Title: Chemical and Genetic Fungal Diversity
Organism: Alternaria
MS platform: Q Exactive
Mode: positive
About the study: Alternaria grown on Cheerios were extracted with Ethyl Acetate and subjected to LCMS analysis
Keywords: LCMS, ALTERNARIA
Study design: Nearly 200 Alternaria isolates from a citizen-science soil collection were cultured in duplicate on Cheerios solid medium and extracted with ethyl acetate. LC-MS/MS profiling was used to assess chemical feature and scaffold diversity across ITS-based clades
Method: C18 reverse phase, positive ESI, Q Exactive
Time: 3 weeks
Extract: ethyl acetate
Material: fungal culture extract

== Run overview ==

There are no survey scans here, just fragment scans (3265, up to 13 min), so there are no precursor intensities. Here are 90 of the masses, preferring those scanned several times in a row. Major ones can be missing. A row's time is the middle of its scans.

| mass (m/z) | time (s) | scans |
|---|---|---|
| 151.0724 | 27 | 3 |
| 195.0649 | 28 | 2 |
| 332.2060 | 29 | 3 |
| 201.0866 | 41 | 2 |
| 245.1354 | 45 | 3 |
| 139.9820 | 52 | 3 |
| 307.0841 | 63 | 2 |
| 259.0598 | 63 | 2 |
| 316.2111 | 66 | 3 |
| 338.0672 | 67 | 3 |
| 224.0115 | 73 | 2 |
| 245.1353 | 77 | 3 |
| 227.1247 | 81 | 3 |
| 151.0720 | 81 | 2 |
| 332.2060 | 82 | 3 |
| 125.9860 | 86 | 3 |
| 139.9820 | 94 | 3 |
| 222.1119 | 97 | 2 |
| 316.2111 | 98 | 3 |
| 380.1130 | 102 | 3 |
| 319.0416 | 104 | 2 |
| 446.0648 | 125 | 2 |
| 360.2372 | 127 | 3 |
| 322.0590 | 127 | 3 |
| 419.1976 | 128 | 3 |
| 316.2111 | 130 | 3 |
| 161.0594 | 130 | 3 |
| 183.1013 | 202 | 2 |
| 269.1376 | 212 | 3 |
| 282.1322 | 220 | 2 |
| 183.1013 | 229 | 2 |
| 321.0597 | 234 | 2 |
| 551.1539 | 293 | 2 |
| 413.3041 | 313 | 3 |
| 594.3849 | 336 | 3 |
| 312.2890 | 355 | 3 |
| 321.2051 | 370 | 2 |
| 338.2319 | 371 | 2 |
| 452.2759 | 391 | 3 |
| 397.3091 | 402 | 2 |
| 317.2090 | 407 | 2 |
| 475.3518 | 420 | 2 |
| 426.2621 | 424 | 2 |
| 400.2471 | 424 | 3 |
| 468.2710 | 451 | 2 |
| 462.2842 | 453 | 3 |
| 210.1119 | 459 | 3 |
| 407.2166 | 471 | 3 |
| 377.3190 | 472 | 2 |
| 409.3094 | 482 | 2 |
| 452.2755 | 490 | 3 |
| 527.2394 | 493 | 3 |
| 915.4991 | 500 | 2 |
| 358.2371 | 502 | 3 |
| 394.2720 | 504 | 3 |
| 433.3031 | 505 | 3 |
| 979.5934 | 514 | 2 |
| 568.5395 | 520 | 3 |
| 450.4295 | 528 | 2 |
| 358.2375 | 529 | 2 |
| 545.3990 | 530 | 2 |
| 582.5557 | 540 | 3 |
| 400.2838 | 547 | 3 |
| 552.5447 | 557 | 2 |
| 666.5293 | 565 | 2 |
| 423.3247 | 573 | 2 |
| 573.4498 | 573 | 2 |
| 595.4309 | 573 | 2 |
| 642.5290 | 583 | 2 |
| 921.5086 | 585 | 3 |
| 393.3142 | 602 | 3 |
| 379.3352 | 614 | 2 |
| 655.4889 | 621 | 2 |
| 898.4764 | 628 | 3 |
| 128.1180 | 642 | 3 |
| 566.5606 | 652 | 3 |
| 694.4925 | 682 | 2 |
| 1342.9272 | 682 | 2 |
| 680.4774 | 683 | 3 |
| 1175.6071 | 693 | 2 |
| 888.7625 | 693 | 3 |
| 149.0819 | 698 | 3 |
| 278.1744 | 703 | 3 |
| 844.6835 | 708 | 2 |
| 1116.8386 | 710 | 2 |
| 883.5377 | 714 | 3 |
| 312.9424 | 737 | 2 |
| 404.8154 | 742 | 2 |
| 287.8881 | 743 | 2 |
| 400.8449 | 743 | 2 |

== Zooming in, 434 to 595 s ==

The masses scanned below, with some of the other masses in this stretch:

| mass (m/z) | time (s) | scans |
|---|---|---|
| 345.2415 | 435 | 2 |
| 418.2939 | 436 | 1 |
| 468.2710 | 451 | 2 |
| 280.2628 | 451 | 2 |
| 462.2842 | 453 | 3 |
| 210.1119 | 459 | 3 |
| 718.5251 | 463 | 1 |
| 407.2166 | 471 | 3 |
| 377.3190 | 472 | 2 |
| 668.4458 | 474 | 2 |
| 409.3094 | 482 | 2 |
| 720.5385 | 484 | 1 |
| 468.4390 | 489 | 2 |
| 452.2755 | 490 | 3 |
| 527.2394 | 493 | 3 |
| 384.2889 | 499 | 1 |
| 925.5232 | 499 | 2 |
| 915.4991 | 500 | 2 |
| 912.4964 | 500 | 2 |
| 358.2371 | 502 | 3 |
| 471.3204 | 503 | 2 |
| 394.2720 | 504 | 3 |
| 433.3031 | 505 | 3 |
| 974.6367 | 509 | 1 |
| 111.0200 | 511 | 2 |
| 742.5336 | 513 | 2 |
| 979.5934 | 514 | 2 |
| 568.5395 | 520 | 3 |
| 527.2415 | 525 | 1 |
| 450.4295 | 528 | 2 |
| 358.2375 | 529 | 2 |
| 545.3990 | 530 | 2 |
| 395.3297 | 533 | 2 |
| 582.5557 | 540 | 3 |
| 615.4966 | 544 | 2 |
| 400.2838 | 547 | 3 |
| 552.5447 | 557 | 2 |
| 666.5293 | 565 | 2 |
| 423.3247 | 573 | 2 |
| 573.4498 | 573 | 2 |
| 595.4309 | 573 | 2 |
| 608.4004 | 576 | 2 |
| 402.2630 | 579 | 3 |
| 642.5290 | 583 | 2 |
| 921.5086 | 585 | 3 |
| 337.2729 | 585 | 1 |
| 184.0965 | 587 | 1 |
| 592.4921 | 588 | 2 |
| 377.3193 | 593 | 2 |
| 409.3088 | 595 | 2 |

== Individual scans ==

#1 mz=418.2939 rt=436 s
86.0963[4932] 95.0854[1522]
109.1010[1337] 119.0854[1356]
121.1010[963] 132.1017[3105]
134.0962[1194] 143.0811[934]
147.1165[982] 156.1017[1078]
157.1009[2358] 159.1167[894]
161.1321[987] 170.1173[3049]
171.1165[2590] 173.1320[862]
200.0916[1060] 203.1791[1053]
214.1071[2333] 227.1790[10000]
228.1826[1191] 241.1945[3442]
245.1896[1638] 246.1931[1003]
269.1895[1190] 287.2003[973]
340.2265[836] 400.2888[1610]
Ion formula C25H40NO4+; adduct and structure open. Estimated probability 0.97.
Peaks:
86.0963: C5H12N+
95.0854: C7H11+
109.1010: C8H13+
119.0854: C9H11+
132.1017: C6H14NO2+
134.0962: C9H12N+
147.1165: C11H15+
156.1017: C8H14NO2+
157.1009: C12H13+
159.1167: C12H15+
161.1321: C12H17+
170.1173: C9H16NO2+
171.1165: C13H15+
173.1320: C13H17+
200.0916: C9H14NO4+
203.1791: C15H23+
214.1071: C10H16NO4+
227.1790: C17H23+
241.1945: C18H25+
245.1896: C17H25O+
269.1895: C19H25O+
287.2003: C19H27O2+
340.2265: C22H30NO2+

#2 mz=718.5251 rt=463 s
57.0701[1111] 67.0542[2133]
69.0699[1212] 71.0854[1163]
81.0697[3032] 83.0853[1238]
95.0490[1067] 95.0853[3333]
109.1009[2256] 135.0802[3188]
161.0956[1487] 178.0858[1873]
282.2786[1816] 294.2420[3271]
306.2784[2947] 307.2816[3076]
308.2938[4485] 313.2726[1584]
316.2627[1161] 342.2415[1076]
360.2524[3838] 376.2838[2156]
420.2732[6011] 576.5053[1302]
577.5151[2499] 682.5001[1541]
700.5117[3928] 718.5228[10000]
Ion C42H72NO8+; neutral C42H71NO8, RDBE 8; structure open.
Peaks:
57.0701: C4H9+
67.0542: C5H7+
69.0699: C5H9+
71.0854: C5H11+
81.0697: C6H9+
83.0853: C6H11+
95.0490: C6H7O+
95.0853: C7H11+
109.1009: C8H13+
135.0802: C9H11O+
161.0956: C11H13O+
178.0858: C10H12NO2+
282.2786: C18H36NO+
294.2420: C18H32NO2+
306.2784: C20H36NO+
308.2938: C20H38NO+
313.2726: C19H37O3+
316.2627: C21H34NO+
342.2415: C22H32NO2+
360.2524: C22H34NO3+
376.2838: C23H38NO3+
420.2732: C24H38NO5+
682.5001: C42H68NO6+ (2 H2O lost)
700.5117: C42H70NO7+ (H2O lost)
718.5228: precursor

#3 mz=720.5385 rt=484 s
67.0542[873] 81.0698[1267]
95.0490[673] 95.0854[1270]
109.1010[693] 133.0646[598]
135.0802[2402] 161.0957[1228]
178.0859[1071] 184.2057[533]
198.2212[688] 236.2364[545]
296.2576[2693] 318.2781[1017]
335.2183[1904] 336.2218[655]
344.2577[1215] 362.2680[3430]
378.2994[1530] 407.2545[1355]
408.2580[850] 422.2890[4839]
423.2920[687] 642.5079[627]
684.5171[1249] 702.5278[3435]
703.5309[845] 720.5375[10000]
Tentative composition C42H74NO8+. Estimated probability 0.58.
Peaks:
67.0542: C5H7+
81.0698: C6H9+
95.0490: C6H7O+
95.0854: C7H11+
109.1010: C8H13+
133.0646: C9H9O+
135.0802: C9H11O+
161.0957: C11H13O+
178.0859: C10H12NO2+
184.2057: C12H26N+
198.2212: C13H28N+
236.2364: C16H30N+
296.2576: C18H34NO2+
318.2781: C21H36NO+
344.2577: C22H34NO2+
362.2680: C22H36NO3+
378.2994: C23H40NO3+
408.2580: C19H38NO8+
422.2890: C24H40NO5+
642.5079: C40H68NO5+ (C2H6O3 lost)
684.5171: C42H70NO6+ (2 H2O lost)
702.5278: C42H72NO7+ (H2O lost)
720.5375: precursor

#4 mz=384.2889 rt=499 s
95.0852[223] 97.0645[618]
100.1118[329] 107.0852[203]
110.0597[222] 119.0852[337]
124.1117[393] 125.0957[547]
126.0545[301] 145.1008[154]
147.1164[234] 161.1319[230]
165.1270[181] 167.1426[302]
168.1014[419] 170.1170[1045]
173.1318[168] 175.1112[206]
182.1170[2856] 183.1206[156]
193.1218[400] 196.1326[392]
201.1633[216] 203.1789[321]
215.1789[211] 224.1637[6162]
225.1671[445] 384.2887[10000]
Level 4: C25H38NO2+.
Peaks:
97.0645: C6H9O+
100.1118: C6H14N+
119.0852: C9H11+
124.1117: C8H14N+
125.0957: C8H13O+
126.0545: C6H8NO2+
167.1426: C11H19O+
168.1014: C9H14NO2+
170.1170: C9H16NO2+
182.1170: C10H16NO2+
193.1218: C12H17O2+
196.1326: C11H18NO2+
203.1789: C15H23+
224.1637: C13H22NO2+
384.2887: precursor

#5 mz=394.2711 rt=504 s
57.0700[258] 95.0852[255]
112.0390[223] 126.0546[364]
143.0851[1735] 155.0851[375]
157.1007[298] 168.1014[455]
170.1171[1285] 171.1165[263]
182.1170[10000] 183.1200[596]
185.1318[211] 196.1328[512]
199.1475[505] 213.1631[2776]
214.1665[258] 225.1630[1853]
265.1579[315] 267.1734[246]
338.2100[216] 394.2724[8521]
Tentative composition C26H36NO2+. Estimated probability 0.64.
Peaks:
143.0851: C11H11+
168.1014: C9H14NO2+
170.1171: C9H16NO2+
182.1170: C10H16NO2+
196.1328: C11H18NO2+
199.1475: C15H19+
213.1631: C16H21+
225.1630: C17H21+
394.2724: precursor

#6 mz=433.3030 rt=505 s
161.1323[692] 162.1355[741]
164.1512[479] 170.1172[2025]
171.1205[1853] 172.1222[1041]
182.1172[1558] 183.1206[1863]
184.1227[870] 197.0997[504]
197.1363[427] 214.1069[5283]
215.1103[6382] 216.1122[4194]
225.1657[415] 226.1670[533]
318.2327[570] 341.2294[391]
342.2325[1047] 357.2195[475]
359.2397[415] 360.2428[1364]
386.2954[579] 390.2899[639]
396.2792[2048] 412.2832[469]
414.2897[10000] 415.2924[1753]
Low-mass fragments fit 170.1172 C9H16NO2+, 161.1323 C12H17+.

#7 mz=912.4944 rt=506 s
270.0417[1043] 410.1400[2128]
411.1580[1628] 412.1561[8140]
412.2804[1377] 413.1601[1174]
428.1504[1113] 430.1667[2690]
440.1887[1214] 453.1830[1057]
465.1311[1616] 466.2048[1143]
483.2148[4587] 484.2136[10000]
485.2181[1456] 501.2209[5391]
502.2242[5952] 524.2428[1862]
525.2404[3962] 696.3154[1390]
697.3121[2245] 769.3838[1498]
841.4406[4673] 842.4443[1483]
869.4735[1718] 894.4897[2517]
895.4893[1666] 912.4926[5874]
No annotation.

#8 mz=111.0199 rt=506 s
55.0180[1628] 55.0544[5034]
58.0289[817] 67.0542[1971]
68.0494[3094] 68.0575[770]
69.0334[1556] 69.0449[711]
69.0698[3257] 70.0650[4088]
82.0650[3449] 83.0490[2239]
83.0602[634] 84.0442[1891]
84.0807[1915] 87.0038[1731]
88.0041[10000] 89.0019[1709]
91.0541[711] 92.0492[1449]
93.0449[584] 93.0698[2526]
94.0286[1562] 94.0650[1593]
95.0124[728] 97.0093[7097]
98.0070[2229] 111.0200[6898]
Low-mass fragments fit 55.0180 C3H3O+.

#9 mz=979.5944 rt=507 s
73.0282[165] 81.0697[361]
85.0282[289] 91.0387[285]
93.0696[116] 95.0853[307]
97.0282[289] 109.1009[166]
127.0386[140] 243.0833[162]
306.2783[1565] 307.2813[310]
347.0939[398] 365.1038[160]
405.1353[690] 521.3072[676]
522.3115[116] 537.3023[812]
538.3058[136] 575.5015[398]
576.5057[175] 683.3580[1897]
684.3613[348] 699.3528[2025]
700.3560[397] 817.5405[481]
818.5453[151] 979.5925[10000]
Mass differences fit C6H10O5 to 817.5405. Low-mass fragments fit 127.0386 C6H7O3+, 109.1009 C8H13+, 97.0282 C5H5O2+, 95.0853 C7H11+, 93.0696 C7H9+, 91.0387 C3H7O3+, 85.0282 C4H5O2+, 81.0697 C6H9+, 73.0282 C3H5O2+.

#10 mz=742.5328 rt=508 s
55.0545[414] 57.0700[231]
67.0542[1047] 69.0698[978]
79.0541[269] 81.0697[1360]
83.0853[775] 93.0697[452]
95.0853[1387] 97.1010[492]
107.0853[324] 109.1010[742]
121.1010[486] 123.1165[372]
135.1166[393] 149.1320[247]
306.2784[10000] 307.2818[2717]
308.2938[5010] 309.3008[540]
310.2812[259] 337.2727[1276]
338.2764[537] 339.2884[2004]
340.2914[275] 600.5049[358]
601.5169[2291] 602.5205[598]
Tentatively LNAPE 18:1/N-18:2, CCCCCC=CCC=CCCCCCCCC(=O)NCCOP(=O)(O)OCC(O)COC(=O)CCCCCCCC=CCCCCCCCC or a related isomer (C41H76NO8P, [M+H]+). Estimated probability 0.56. Class: Glycerophospholipids.
Peaks:
55.0545: C4H7+
67.0542: C5H7+
69.0698: C5H9+
81.0697: C6H9+
83.0853: C6H11+
93.0697: C7H9+
95.0853: C7H11+
97.1010: C7H13+
109.1010: C8H13+
306.2784: C20H36NO+
308.2938: C20H38NO+
337.2727: C21H37O3+
339.2884: C21H39O3+
601.5169: C39H69O4+

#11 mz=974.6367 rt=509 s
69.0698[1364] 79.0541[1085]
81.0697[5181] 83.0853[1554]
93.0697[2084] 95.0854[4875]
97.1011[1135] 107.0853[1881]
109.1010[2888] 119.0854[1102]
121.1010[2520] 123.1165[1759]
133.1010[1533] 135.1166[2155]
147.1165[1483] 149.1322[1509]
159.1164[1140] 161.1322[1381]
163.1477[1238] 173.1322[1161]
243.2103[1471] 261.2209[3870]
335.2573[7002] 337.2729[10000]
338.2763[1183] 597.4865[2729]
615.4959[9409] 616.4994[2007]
Low-mass fragments fit 173.1322 C13H17+, 163.1477 C12H19+, 161.1322 C12H17+, 159.1164 C12H15+, 149.1322 C11H17+, 147.1165 C11H15+, 135.1166 C10H15+, 133.1010 C10H13+, 123.1165 C9H15+, 119.0854 C9H11+, 109.1010 C8H13+, 107.0853 C8H11+, 97.1011 C7H13+, 95.0854 C7H11+, 93.0697 C7H9+, 83.0853 C6H11+, 81.0697 C6H9+, 79.0541 C6H7+, 69.0698 C5H9+.

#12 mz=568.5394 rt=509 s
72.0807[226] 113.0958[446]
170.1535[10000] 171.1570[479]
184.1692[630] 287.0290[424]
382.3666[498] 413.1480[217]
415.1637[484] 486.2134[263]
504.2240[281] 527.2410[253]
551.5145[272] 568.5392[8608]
Ranked ion formulas (unconfirmed): C34H70N3O3+ 0.78. If right, neutral C34H69N3O3, [M+H]+. Under C34H70N3O3+: assigned ions: 382.3666 C24H48NO2+, 184.1692 C11H22NO+, 170.1535 C10H20NO+, 113.0958 C7H13O+.

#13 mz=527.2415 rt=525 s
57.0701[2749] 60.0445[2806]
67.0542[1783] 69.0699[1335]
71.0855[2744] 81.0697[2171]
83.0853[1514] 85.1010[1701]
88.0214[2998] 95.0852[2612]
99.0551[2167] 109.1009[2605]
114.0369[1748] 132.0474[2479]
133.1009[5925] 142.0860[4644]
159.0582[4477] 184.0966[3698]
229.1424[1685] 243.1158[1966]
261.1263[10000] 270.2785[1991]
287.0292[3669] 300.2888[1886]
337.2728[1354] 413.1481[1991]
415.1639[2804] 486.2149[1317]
Ranked ion formulas (unconfirmed): C25H39N2O8S+ 0.49. Low-mass fragments fit 142.0860 C7H12NO2+, 133.1009 C10H13+, 109.1009 C8H13+, 99.0551 C4H7N2O+, 95.0852 C7H11+, 85.1010 C6H13+, 83.0853 C6H11+, 81.0697 C6H9+, 71.0855 C5H11+, 69.0699 C5H9+, 67.0542 C5H7+, 60.0445 C2H6NO+, 57.0701 C4H9+.

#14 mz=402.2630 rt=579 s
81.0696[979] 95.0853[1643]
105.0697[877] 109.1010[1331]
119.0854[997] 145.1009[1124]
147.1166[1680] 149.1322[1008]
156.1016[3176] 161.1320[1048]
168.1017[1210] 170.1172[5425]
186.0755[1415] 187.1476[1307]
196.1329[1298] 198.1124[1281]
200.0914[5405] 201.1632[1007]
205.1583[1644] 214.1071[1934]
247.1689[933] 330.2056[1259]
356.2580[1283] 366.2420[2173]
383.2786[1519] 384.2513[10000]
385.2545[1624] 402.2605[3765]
Likely formula C24H35NO4 ([M+H]+, ion C24H36NO4+). Estimated probability 0.98.
Peaks:
81.0696: C6H9+
95.0853: C7H11+
105.0697: C8H9+
109.1010: C8H13+
119.0854: C9H11+
145.1009: C11H13+
147.1166: C11H15+
149.1322: C11H17+
156.1016: C8H14NO2+
161.1320: C12H17+
168.1017: C9H14NO2+
170.1172: C9H16NO2+
186.0755: C8H12NO4+
187.1476: C14H19+
196.1329: C11H18NO2+
198.1124: C10H16NO3+
200.0914: C9H14NO4+
201.1632: C15H21+
205.1583: C14H21O+
214.1071: C10H16NO4+
247.1689: C16H23O2+
330.2056: C20H28NO3+ (C4H8O lost)
356.2580: C23H34NO2+ (CH2O2 lost)
366.2420: C24H32NO2+ (2 H2O lost)
384.2513: C24H34NO3+ (H2O lost)
402.2605: precursor
Candidates for C24H35NO4 [M+H]+, with the chance of each:
CC1=CC2CCCC(C)C2C(C(O)=C2C(=O)C(C(C)C)N(C)C2=O)C1C1OC1C 0.11
CC(C)C1C(=O)C(=C(O)C2C3C(C)CCCC3C=CC2C2(C)OC2C)C(=O)N1C (in silico) 0.03
none of these 0.86

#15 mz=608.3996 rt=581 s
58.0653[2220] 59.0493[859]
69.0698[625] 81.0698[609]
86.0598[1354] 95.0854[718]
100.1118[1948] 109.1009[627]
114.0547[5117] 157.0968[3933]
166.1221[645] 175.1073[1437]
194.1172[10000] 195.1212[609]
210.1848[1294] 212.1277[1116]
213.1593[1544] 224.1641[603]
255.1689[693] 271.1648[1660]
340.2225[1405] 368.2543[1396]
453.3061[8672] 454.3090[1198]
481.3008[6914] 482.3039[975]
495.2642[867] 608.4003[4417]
Likely formula C31H53N5O7 ([M+H]+, ion C31H54N5O7+). Estimated probability 0.98. Class: Peptidomimetics.
Peaks:
58.0653: C3H8N+
59.0493: C3H7O+
69.0698: C5H9+
81.0698: C6H9+
86.0598: C4H8NO+
95.0854: C7H11+
100.1118: C6H14N+
109.1009: C8H13+
114.0547: C5H8NO2+
157.0968: C7H13N2O2+
166.1221: C10H16NO+
175.1073: C7H15N2O3+
194.1172: C11H16NO2+
210.1848: C13H24NO+
212.1277: C11H18NO3+
213.1593: C11H21N2O2+
224.1641: C13H22NO2+
271.1648: C13H23N2O4+
340.2225: C17H30N3O4+
368.2543: C19H34N3O4+
453.3061: C23H41N4O5+
481.3008: C24H41N4O6+
608.4003: precursor
Candidates for C31H53N5O7 [M+H]+, with the chance of each:
CCC(C)C1NC(=O)C2CCCN2C(=O)C(C(C)CC)OC(=O)CCNC(=O)C(C)N(C)C(=O)C(C(C)CC)N(C)C1=O 0.07
CCC(C)C1N=C(O)C2CCCN2C(=O)C(CC(C)C)OC(=O)CCN=C(O)C(C)N(C)C(=O)C(C(C)CC)N(C)C1=O 0.06
none of these 0.87

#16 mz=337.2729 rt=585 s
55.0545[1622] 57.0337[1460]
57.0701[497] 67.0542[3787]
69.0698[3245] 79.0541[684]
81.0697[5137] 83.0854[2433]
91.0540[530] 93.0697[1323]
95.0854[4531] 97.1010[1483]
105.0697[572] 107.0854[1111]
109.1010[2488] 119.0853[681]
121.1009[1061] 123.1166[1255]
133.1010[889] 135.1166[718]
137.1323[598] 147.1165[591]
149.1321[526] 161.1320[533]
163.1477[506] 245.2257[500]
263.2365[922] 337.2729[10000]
Ion formula C21H37O3+; adduct and structure open. Estimated probability 1.00.
Peaks:
55.0545: C4H7+
57.0337: C3H5O+
57.0701: C4H9+
67.0542: C5H7+
69.0698: C5H9+
79.0541: C6H7+
81.0697: C6H9+
83.0854: C6H11+
91.0540: C7H7+
93.0697: C7H9+
95.0854: C7H11+
97.1010: C7H13+
105.0697: C8H9+
107.0854: C8H11+
109.1010: C8H13+
119.0853: C9H11+
123.1166: C9H15+
133.1010: C10H13+
135.1166: C10H15+
137.1323: C10H17+
147.1165: C11H15+
149.1321: C11H17+
161.1320: C12H17+
163.1477: C12H19+
245.2257: C18H29+ (C3H8O3 lost)
263.2365: C18H31O+ (C3H6O2 lost)
337.2729: precursor

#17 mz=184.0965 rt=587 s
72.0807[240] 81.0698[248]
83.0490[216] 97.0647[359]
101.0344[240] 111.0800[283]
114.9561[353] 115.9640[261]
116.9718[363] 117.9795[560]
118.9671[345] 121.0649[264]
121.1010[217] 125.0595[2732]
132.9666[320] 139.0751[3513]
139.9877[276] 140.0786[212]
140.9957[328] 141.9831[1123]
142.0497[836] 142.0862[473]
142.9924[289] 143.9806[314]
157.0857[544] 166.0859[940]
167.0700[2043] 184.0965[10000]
Ion formula C9H14NO3+; adduct and structure open. Estimated probability 0.99.
Peaks:
72.0807: C4H10N+
81.0698: C6H9+
83.0490: C5H7O+
97.0647: C6H9O+ (C3H5NO2 lost)
111.0800: C7H11O+ (C2H3NO2 lost)
121.0649: C8H9O+ (CH5NO2 lost)
125.0595: C7H9O2+ (C2H5NO lost)
139.0751: C8H11O2+ (CH3NO lost)
142.0497: C6H8NO3+ (C3H6 lost)
142.0862: C7H12NO2+ (C2H2O lost)
157.0857: C8H13O3+ (HCN lost)
166.0859: C9H12NO2+ (H2O lost)
167.0700: C9H11O3+ (NH3 lost)
184.0965: precursor
Candidates for C9H13NO3 [M+H]+, with the chance of each:
3-Aipta, CC(=O)C1=C(O)C(C(C)C)NC1=O 0.10
none of these 0.90

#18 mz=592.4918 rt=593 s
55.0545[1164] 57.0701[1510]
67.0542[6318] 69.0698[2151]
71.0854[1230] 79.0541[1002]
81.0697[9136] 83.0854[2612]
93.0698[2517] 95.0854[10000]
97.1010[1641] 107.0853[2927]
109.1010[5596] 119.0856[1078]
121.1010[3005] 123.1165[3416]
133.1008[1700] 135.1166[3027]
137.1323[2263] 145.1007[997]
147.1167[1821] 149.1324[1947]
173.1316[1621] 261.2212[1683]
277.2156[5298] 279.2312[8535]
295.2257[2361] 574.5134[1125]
Likely formula C36H62O5 ([M+NH4]+, ion C36H66NO5+). Estimated probability 0.88.
Peaks:
55.0545: C4H7+
57.0701: C4H9+
67.0542: C5H7+
69.0698: C5H9+
71.0854: C5H11+
79.0541: C6H7+
81.0697: C6H9+
83.0854: C6H11+
93.0698: C7H9+
95.0854: C7H11+
97.1010: C7H13+
107.0853: C8H11+
109.1010: C8H13+
119.0856: C9H11+
123.1165: C9H15+
133.1008: C10H13+
135.1166: C10H15+
137.1323: C10H17+
145.1007: C11H13+
147.1167: C11H15+
149.1324: C11H17+
173.1316: C13H17+
261.2212: C18H29O+
277.2156: C18H29O2+
279.2312: C18H31O2+
295.2257: C18H31O3+

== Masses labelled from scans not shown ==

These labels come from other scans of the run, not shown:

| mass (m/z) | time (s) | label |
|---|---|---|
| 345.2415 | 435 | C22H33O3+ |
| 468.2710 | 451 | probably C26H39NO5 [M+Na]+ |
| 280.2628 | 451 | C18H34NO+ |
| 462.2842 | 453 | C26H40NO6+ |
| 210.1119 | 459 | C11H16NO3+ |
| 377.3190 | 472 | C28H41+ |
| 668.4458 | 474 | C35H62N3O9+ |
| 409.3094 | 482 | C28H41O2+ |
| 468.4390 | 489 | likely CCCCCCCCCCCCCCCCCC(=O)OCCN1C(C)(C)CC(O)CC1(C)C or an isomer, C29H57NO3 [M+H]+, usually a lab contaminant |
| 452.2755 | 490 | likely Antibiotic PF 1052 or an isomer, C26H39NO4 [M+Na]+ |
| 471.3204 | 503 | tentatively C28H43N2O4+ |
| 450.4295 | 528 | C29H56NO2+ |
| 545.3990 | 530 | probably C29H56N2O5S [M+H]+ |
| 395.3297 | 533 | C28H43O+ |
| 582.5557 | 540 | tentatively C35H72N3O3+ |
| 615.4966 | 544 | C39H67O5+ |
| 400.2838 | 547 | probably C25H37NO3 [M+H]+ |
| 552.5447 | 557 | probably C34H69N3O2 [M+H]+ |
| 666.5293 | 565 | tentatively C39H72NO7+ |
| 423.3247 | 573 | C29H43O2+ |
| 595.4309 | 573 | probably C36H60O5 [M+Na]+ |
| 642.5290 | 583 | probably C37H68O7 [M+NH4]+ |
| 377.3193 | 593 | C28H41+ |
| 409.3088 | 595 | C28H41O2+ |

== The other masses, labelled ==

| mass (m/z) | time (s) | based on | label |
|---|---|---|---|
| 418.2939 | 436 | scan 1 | C25H40NO4+ |
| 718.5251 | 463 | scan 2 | C42H72NO8+ |
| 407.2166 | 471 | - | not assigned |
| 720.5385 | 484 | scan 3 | tentatively C42H74NO8+ |
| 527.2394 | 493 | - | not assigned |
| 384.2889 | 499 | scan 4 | C25H38NO2+ |
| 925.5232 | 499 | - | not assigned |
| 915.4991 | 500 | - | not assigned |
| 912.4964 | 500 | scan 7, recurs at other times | not assigned (perhaps background, or a peak's tail) |
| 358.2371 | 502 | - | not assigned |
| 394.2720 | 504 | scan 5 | tentatively C26H36NO2+ |
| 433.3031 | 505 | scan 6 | not assigned |
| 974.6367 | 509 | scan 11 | not assigned |
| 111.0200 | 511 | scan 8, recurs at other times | not assigned (perhaps background, or a peak's tail) |
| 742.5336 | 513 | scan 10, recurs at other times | tentatively LNAPE 18:1/N-18:2 or an isomer, C41H76NO8P [M+H]+ (perhaps background, or a peak's tail) |
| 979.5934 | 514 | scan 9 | not assigned |
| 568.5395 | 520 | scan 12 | not assigned |
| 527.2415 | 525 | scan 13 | not assigned |
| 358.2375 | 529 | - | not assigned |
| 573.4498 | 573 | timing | probably [M+H]+ of the molecule that gives 595.4309 (C36H60O5) |
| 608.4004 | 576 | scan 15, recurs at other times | probably C31H53N5O7 [M+H]+ (perhaps background, or a peak's tail) |
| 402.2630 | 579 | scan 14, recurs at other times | probably C24H35NO4 [M+H]+ (perhaps background, or a peak's tail) |
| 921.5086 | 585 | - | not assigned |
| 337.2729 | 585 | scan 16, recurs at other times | C21H37O3+ (perhaps background, or a peak's tail) |
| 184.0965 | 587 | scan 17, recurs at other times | C9H14NO3+ (perhaps background, or a peak's tail) |
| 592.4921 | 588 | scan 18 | probably C36H62O5 [M+NH4]+ |

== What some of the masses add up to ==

- At 573 s, 2 masses probably come from one molecule, C36H60O5: 595.4309 [M+Na]+ and 573.4498 [M+H]+.